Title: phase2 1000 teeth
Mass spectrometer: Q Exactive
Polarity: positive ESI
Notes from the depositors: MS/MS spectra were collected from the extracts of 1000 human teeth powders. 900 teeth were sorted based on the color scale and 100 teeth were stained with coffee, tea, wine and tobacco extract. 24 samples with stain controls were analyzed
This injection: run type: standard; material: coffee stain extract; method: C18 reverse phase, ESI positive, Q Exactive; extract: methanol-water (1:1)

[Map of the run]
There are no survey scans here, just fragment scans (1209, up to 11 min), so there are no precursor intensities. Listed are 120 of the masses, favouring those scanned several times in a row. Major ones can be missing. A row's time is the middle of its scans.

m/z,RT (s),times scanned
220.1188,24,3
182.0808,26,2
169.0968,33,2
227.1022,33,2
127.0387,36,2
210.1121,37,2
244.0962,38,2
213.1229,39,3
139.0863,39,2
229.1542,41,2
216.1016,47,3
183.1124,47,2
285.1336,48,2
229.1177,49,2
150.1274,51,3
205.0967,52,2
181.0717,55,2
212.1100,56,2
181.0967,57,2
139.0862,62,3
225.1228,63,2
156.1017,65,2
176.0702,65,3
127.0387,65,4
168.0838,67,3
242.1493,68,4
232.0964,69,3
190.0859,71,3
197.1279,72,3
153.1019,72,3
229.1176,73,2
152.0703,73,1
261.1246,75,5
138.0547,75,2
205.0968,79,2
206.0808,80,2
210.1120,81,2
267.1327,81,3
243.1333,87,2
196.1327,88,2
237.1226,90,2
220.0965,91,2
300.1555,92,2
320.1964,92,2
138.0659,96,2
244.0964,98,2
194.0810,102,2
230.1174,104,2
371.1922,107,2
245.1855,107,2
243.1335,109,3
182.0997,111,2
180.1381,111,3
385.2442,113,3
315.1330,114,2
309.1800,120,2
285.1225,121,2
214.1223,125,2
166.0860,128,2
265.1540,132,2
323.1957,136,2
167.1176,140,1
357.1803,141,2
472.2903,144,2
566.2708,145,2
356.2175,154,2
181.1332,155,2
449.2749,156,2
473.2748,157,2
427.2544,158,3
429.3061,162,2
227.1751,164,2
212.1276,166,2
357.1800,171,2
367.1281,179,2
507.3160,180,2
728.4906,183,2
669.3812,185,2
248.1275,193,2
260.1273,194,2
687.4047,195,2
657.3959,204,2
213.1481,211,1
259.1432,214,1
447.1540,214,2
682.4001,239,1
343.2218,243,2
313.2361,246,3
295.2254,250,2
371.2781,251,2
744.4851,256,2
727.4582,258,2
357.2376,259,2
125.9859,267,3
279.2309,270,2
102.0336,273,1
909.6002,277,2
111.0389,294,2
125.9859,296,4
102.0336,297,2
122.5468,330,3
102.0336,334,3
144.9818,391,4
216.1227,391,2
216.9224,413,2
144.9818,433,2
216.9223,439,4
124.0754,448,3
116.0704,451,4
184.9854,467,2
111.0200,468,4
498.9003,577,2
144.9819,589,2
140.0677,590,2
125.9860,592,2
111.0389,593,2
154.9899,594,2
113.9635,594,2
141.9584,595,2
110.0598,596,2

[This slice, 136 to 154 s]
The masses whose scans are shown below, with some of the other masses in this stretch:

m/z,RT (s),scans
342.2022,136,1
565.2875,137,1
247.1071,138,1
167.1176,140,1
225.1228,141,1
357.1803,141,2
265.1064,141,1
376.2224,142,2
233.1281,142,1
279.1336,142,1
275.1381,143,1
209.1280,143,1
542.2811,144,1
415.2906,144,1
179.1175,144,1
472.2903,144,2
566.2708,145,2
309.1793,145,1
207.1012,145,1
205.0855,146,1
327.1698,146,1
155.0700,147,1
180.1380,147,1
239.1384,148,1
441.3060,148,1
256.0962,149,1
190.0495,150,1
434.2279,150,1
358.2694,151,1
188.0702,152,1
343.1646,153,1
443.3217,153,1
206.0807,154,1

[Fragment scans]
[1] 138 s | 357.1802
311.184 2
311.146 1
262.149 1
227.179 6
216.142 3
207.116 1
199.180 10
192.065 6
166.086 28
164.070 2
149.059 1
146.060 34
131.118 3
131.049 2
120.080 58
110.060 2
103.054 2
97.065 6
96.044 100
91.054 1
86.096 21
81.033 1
Likely formula C20H24N2O4 ([M+H]+, ion C20H25N2O4+). (p = 0.85).
Peak formulas, by exact mass: 86.096 C5H12N+; 96.044 C5H6NO+; 97.065 C6H9O+; 120.080 C8H10N+; 146.060 C9H8NO+; 166.086 C9H12NO2+; 192.065 C10H10NO3+; 227.179 C17H23+

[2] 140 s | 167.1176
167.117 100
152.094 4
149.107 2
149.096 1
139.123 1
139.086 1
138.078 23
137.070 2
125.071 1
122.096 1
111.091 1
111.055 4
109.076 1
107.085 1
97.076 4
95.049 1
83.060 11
[M+H]+ of C9H14N2O; best candidate, uncertain: CCC(C)c1nccnc1OC. (p = 0.66). Class: Diazines.
Structure candidates for C9H14N2O [M+H]+, most likely first: CCC(C)c1nccnc1OC, p=0.66; something else, p=0.34
Peak formulas, by exact mass: 83.060 C4H7N2+ loss of C5H8O; 97.076 C5H9N2+ loss of C4H6O; 111.055 C5H7N2O+ loss of C4H8; 125.071 C6H9N2O+ loss of C3H6; 137.070 C7H9N2O+ loss of C2H6; 138.078 C7H10N2O+•; 139.123 C8H15N2+ loss of CO; 149.107 C9H13N2+ loss of H2O; 152.094 C8H12N2O+•; 167.117 precursor

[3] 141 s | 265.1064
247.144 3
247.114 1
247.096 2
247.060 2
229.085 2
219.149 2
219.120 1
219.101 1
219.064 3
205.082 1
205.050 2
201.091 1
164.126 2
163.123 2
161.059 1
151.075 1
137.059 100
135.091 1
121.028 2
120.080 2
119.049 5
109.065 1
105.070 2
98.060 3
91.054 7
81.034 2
Ion formula C14H17O5+; adduct and structure open. (p = 0.99).
Peak formulas, by exact mass: 91.054 C7H7+; 119.049 C8H7O+; 137.059 C8H9O2+

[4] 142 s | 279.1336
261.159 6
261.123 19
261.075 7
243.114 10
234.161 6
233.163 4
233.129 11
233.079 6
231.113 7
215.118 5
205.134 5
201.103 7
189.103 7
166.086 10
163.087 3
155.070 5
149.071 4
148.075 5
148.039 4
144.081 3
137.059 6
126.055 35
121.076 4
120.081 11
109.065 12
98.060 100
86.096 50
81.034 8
Ion formula C14H19N2O4+; adduct and structure open. (p = 0.94).
Peak formulas, by exact mass: 81.034 C5H5O+; 86.096 C5H12N+; 98.060 C5H8NO+; 109.065 C7H9O+; 120.081 C8H10N+; 121.076 C7H9N2+; 126.055 C6H8NO2+; 137.059 C8H9O2+; 148.075 C9H10NO+; 155.070 C8H11O3+; 166.086 C9H12NO2+; 205.134 C12H17N2O+ loss of C2H2O3; 215.118 C13H15N2O+ loss of CH2O2 + H2O; 231.113 C13H15N2O2+ loss of CH4O2; 261.123 C14H17N2O3+ loss of H2O

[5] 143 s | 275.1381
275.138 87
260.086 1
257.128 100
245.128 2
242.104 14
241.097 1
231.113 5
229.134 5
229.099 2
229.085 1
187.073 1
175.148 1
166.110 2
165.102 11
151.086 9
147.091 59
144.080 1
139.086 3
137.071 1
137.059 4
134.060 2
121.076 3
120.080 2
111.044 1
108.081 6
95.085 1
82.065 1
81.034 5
Likely formula C15H18N2O3 ([M+H]+, ion C15H19N2O3+). (p = 0.84).
Peak formulas, by exact mass: 81.034 C5H5O+; 108.081 C7H10N+; 137.059 C8H9O2+; 147.091 C9H11N2+; 151.086 C8H11N2O+; 165.102 C9H13N2O+; 229.134 C14H17N2O+ loss of CH2O2; 231.113 C13H15N2O2+ loss of C2H4O; 242.104 C14H14N2O2+•; 257.128 C15H17N2O2+ loss of H2O; 275.138 precursor

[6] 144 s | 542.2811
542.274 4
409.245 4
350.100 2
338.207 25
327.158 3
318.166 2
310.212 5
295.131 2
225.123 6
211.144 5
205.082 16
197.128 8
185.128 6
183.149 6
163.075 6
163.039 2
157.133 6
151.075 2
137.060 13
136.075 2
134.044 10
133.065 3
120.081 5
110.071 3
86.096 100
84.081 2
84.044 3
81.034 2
Tentative formulas, best first: C24H40N5O9+ 0.15. Small ions: 157.133 C8H17N2O+, 120.081 C8H10N+, 86.096 C5H12N+.

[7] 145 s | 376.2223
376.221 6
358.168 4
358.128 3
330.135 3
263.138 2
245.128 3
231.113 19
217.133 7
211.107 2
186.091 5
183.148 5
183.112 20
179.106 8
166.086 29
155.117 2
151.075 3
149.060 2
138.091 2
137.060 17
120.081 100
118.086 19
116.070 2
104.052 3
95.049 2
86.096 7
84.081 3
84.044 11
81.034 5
Tentative composition C20H30N3O4+. (p = 0.63).
Structure candidates for C20H29N3O4 [M+H]+, most likely first: Phe-Pro-Ile, CCC(C)C(NC(=O)C1CCCN1C(=O)C(N)Cc1ccccc1)C(=O)O, p=0.13; something else, p=0.87
Peak formulas, by exact mass: 81.034 C5H5O+; 84.044 C4H6NO+; 86.096 C5H12N+; 118.086 C5H12NO2+; 120.081 C8H10N+; 137.060 C8H9O2+; 166.086 C9H12NO2+; 179.106 C11H15O2+; 183.112 C9H15N2O2+; 183.148 C10H19N2O+; 186.091 C12H12NO+; 217.133 C13H17N2O+; 231.113 C13H15N2O2+; 376.221 precursor

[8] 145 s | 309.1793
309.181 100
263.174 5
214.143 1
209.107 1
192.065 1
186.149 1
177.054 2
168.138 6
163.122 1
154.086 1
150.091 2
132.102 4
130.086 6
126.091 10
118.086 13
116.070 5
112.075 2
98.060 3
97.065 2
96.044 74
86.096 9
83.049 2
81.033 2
Tentative composition C16H25N2O4+. (p = 0.69).
Peak formulas, by exact mass: 86.096 C5H12N+; 96.044 C5H6NO+; 116.070 C5H10NO2+; 118.086 C5H12NO2+; 126.091 C7H12NO+; 130.086 C6H12NO2+; 132.102 C6H14NO2+; 168.138 C10H18NO+; 263.174 C15H23N2O2+ loss of CH2O2; 309.181 precursor

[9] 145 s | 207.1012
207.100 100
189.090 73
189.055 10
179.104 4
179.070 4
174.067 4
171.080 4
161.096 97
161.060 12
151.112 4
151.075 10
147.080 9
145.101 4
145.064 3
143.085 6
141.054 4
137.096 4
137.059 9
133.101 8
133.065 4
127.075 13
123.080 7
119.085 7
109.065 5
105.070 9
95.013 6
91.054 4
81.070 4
Ion formula C12H15O3+; adduct and structure open. (p = 1.00).
Peak formulas, by exact mass: 81.070 C6H9+; 91.054 C7H7+; 95.013 C5H3O2+; 105.070 C8H9+; 109.065 C7H9O+ loss of C5H6O2; 119.085 C9H11+ loss of C3H4O3; 123.080 C8H11O+ loss of C4H4O2; 127.075 C7H11O2+ loss of C5H4O; 133.101 C10H13+ loss of C2H2O3; 137.059 C8H9O2+ loss of C4H6O; 141.054 C7H9O3+ loss of C5H6; 143.085 C11H11+ loss of CH2O2 + H2O; 145.101 C11H13+ loss of CH2O3; 147.080 C10H11O+ loss of C2H4O2; 151.075 C9H11O2+ loss of C3H4O; 151.112 C10H15O+ loss of C2O2; 161.060 C10H9O2+ loss of C2H6O; 161.096 C11H13O+ loss of CH2O2; 189.090 C12H13O2+ loss of H2O; 207.100 precursor

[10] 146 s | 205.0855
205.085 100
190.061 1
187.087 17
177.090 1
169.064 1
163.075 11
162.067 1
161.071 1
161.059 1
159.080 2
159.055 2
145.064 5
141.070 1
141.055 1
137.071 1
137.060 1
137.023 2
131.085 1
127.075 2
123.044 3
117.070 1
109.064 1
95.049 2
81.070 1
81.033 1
Ion formula C12H13O3+; adduct and structure open. (p = 0.98).
Structure candidates for C12H12O3 [M+H]+, most likely first: 6-(3,4-dihydroxyphenyl)hexa-3,5-dien-2-one, CC(=O)C=CC=Cc1ccc(O)c(O)c1 (in silico), p=0.07; 2-[(3,4-dihydroxyphenyl)methylidene]cyclopentan-1-one, O=C1CCCC1=Cc1ccc(O)c(O)c1, p=0.04; something else, p=0.89
Peak formulas, by exact mass: 81.033 C5H5O+; 95.049 C6H7O+; 117.070 C9H9+ loss of C3H4O3; 123.044 C7H7O2+ loss of C5H6O; 131.085 C10H11+ loss of C2H2O3; 137.023 C7H5O3+ loss of C5H8; 137.060 C8H9O2+ loss of C4H4O; 145.064 C10H9O+ loss of C2H4O2; 159.080 C11H11O+ loss of CH2O2; 163.075 C10H11O2+ loss of C2H2O; 169.064 C12H9O+ loss of 2 H2O; 177.090 C11H13O2+ loss of CO; 205.085 precursor

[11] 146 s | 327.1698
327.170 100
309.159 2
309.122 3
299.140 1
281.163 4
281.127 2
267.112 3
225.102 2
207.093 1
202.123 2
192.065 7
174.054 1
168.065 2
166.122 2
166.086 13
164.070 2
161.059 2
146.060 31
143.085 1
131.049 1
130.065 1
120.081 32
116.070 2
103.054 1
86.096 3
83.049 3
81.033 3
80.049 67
Ion formula C19H23N2O3+; adduct and structure open. (p = 0.99).
Peak formulas, by exact mass: 80.049 C5H6N+; 81.033 C5H5O+; 83.049 C5H7O+; 86.096 C5H12N+; 120.081 C8H10N+; 146.060 C9H8NO+; 166.086 C9H12NO2+; 192.065 C10H10NO3+; 267.112 C16H15N2O2+ loss of C3H8O; 327.170 precursor

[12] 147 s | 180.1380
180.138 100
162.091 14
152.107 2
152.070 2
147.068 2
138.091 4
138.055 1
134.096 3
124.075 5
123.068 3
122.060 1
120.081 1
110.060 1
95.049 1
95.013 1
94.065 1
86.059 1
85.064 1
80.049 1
Ion formula C11H18NO+; adduct and structure open.

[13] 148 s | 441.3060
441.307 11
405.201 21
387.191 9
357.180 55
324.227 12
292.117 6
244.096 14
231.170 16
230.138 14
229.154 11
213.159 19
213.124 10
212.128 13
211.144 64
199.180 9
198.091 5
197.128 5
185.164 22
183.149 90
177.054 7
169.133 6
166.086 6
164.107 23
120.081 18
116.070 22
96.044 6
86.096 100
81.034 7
Tentative composition C22H41N4O5+. (p = 0.63).
Peak formulas, by exact mass: 81.034 C5H5O+; 86.096 C5H12N+; 96.044 C5H6NO+; 116.070 C5H10NO2+; 120.081 C8H10N+; 164.107 C10H14NO+; 166.086 C9H12NO2+; 169.133 C9H17N2O+; 177.054 C10H9O3+; 183.149 C10H19N2O+; 185.164 C10H21N2O+; 197.128 C10H17N2O2+; 198.091 C13H12NO+; 199.180 C11H23N2O+; 211.144 C11H19N2O2+; 212.128 C11H18NO3+; 213.124 C10H17N2O3+; 213.159 C11H21N2O2+; 229.154 C11H21N2O3+; 230.138 C11H20NO4+; 231.170 C11H23N2O3+; 324.227 C17H30N3O3+; 441.307 precursor

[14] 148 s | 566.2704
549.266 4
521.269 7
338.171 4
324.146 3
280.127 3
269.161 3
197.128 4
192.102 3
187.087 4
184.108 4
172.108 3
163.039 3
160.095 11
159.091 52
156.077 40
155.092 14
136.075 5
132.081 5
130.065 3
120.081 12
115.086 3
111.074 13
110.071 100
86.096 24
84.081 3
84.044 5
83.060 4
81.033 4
Likely formula C28H35N7O6 ([M+H]+, ion C28H36N7O6+). (p = 0.91).
Structure candidates, most likely first: CCC(C)C(NC(=O)C1CCC(=O)N1)C(=O)NC(Cc1c[nH]c2ccccc12)C(=O)NC(Cc1cnc[nH]1)C(=O)O as [M+H]+ (in silico), p=0.14; CC(C)CC(NC(=O)C1CCC(=O)N1)C(=O)NC(Cc1c[nH]c2ccccc12)C(=O)NC(Cc1cnc[nH]1)C(=O)O as [M+H]+ (in silico), p=0.04; CCC(C)C(NC(=O)C(N)CCC(=O)O)C(=O)NC(Cc1c[nH]c2ccccc12)C(=O)NC(Cc1cnc[nH]1)C(=O)O as [M+H-H2O]+ (in silico), p=0.03; something else, p=0.79
Peak formulas, by exact mass: 84.044 C4H6NO+; 86.096 C5H12N+; 110.071 C5H8N3+; 120.081 C8H10N+; 132.081 C9H10N+; 136.075 C8H10NO+; 155.092 C6H11N4O+; 156.077 C6H10N3O2+; 159.091 C10H11N2+; 197.128 C10H17N2O2+

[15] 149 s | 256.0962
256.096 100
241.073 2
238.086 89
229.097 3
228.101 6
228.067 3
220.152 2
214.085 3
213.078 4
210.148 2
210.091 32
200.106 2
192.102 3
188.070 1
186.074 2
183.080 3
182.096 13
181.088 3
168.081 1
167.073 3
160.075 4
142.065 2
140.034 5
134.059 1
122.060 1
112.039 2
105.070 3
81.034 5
Likely formula C15H13NO3 ([M+H]+, ion C15H14NO3+). (p = 0.85).
Structure candidates for C15H13NO3 [M+H]+, most likely first: Amfenac, Nc1c(CC(=O)O)cccc1C(=O)c1ccccc1, p=0.44; something else, p=0.56
Peak formulas, by exact mass: 81.034 C5H5O+; 140.034 C6H6NO3+; 160.075 C10H10NO+ loss of C5H4O2; 182.096 C13H12N+ loss of C2H2O3; 210.091 C14H12NO+ loss of CH2O2; 228.101 C14H14NO2+ loss of CO; 238.086 C15H12NO2+ loss of H2O; 256.096 precursor

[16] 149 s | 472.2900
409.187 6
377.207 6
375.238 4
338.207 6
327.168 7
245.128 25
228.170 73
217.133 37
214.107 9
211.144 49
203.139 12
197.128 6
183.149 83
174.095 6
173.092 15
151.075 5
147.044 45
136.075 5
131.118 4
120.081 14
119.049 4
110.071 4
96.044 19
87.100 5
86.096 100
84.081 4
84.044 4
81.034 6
Likely formula C25H37N5O4 ([M+H]+, ion C25H38N5O4+). (p = 0.98).
Peak formulas, by exact mass: 81.034 C5H5O+; 84.044 C4H6NO+; 86.096 C5H12N+; 96.044 C5H6NO+; 119.049 C8H7O+; 120.081 C8H10N+; 131.118 C6H15N2O+; 136.075 C8H10NO+; 147.044 C9H7O2+; 151.075 C9H11O2+; 173.092 C7H13N2O3+; 183.149 C10H19N2O+; 197.128 C10H17N2O2+; 203.139 C9H19N2O3+; 211.144 C11H19N2O2+; 214.107 C10H16NO4+; 217.133 C13H17N2O+; 228.170 C11H22N3O2+; 245.128 C14H17N2O2+; 338.207 C17H28N3O4+; 375.238 C20H31N4O3+ loss of C5H7NO

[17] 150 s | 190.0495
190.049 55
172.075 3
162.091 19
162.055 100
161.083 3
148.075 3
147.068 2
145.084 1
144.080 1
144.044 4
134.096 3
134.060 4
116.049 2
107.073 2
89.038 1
Likely formula C10H7NO3 ([M+H]+, ion C10H8NO3+). (p = 0.85).
Structure candidates for C10H7NO3 [M+H]+, most likely first: Kynurenic acid, O=C(O)c1cc(=O)c2ccccc2[nH]1, p=0.49; 8-hydroxy-2-quinolinecarboxylic acid, O=C(O)c1ccc2cccc(O)c2n1, p=0.05; something else, p=0.46
Peak formulas, by exact mass: 134.060 C8H8NO+ loss of C2O2; 162.055 C9H8NO2+ loss of CO; 190.049 precursor

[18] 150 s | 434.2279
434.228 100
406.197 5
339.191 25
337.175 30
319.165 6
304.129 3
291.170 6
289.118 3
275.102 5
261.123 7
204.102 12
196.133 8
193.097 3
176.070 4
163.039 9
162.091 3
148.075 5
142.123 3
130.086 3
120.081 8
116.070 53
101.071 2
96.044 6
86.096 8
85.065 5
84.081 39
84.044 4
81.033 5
Tentative composition C22H32N3O6+. (p = 0.68).
Peak formulas, by exact mass: 81.033 C5H5O+; 84.044 C4H6NO+; 84.081 C5H10N+; 85.065 C5H9O+; 86.096 C5H12N+; 96.044 C5H6NO+; 101.071 C4H9N2O+; 116.070 C5H10NO2+; 120.081 C8H10N+; 130.086 C6H12NO2+; 142.123 C8H16NO+; 148.075 C9H10NO+; 162.091 C10H12NO+; 163.039 C9H7O3+; 176.070 C10H10NO2+; 193.097 C10H13N2O2+; 196.133 C11H18NO2+; 204.102 C12H14NO2+; 261.123 C14H17N2O3+; 275.102 C14H15N2O4+; 289.118 C15H17N2O4+; 291.170 C16H23N2O3+; 304.129 C15H18N3O4+; 319.165 C17H23N2O4+; 337.175 C17H25N2O5+ loss of C5H7NO; 339.191 C17H27N2O5+ loss of C5H5NO; 406.197 C20H28N3O6+ loss of C2H4; 434.228 precursor

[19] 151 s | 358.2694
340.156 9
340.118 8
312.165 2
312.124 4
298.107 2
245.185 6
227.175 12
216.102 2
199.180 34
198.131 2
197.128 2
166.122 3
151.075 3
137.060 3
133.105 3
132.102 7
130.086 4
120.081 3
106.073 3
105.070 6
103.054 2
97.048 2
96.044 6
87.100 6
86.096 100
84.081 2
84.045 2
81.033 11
Likely formula C18H35N3O4 ([M+H]+, ion C18H36N3O4+). (p = 0.93).
Structure candidates for C18H35N3O4 [M+H]+, most likely first: Leu-leu-leu, CC(C)CC(N)C(=O)NC(CC(C)C)C(=O)NC(CC(C)C)C(=O)O, p=0.15; Ile-Ile-Ile, CCC(C)C(N)C(=O)NC(C(=O)NC(C(=O)O)C(C)CC)C(C)CC, p=0.04; something else, p=0.81
Peak formulas, by exact mass: 81.033 C5H5O+; 86.096 C5H12N+; 96.044 C5H6NO+; 105.070 C8H9+; 130.086 C6H12NO2+; 132.102 C6H14NO2+; 199.180 C11H23N2O+; 227.175 C12H23N2O2+; 245.185 C12H25N2O3+

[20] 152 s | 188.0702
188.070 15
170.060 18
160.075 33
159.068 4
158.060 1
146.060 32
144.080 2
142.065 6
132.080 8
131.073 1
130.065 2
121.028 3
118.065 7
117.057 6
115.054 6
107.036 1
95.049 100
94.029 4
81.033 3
Ion formula C11H10NO2+; adduct and structure open. (p = 1.00).
Peak formulas, by exact mass: 94.029 C5H4NO+ loss of C6H6O; 95.049 C6H7O+ loss of C5H3NO; 115.054 C9H7+ loss of C2H3NO2; 118.065 C8H8N+ loss of C3H2O2; 132.080 C9H10N+ loss of C2O2; 142.065 C10H8N+ loss of CH2O2; 146.060 C9H8NO+ loss of C2H2O; 160.075 C10H10NO+ loss of CO; 170.060 C11H8NO+ loss of H2O; 188.070 precursor

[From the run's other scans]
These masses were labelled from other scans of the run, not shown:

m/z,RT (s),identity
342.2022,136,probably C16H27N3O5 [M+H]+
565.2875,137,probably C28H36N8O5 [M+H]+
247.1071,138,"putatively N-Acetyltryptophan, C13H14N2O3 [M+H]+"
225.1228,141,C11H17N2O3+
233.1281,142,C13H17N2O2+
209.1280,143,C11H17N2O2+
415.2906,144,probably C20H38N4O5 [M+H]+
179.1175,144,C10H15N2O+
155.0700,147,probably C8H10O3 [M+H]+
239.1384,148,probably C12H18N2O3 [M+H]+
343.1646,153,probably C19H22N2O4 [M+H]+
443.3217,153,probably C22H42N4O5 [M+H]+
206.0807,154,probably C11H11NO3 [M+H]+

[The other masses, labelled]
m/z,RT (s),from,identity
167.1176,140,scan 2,"tentatively CCC(C)c1nccnc1OC, C9H14N2O [M+H]+"
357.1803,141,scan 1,probably C20H24N2O4 [M+H]+
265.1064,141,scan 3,C14H17O5+
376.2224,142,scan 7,tentatively C20H30N3O4+
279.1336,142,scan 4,C14H19N2O4+
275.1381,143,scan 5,probably C15H18N2O3 [M+H]+
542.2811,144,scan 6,unassigned
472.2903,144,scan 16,probably C25H37N5O4 [M+H]+
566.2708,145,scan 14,probably C28H35N7O6 [M+H]+
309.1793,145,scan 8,tentatively C16H25N2O4+
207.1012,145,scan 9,C12H15O3+
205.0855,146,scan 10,C12H13O3+
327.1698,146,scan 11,C19H23N2O3+
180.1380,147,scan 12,probably C11H18NO+
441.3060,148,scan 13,tentatively C22H41N4O5+
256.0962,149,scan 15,probably C15H13NO3 [M+H]+
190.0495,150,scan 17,probably C10H7NO3 [M+H]+
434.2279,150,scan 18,tentatively C22H32N3O6+
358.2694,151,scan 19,probably C18H35N3O4 [M+H]+
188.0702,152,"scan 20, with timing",probably [M+H-H2O]+ of the molecule that gives 206.0807 (C11H11NO3)

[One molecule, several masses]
- At 154 s, 2 masses probably come from one molecule, C11H11NO3: 206.0807 [M+H]+ and 188.0702 [M+H-H2O]+.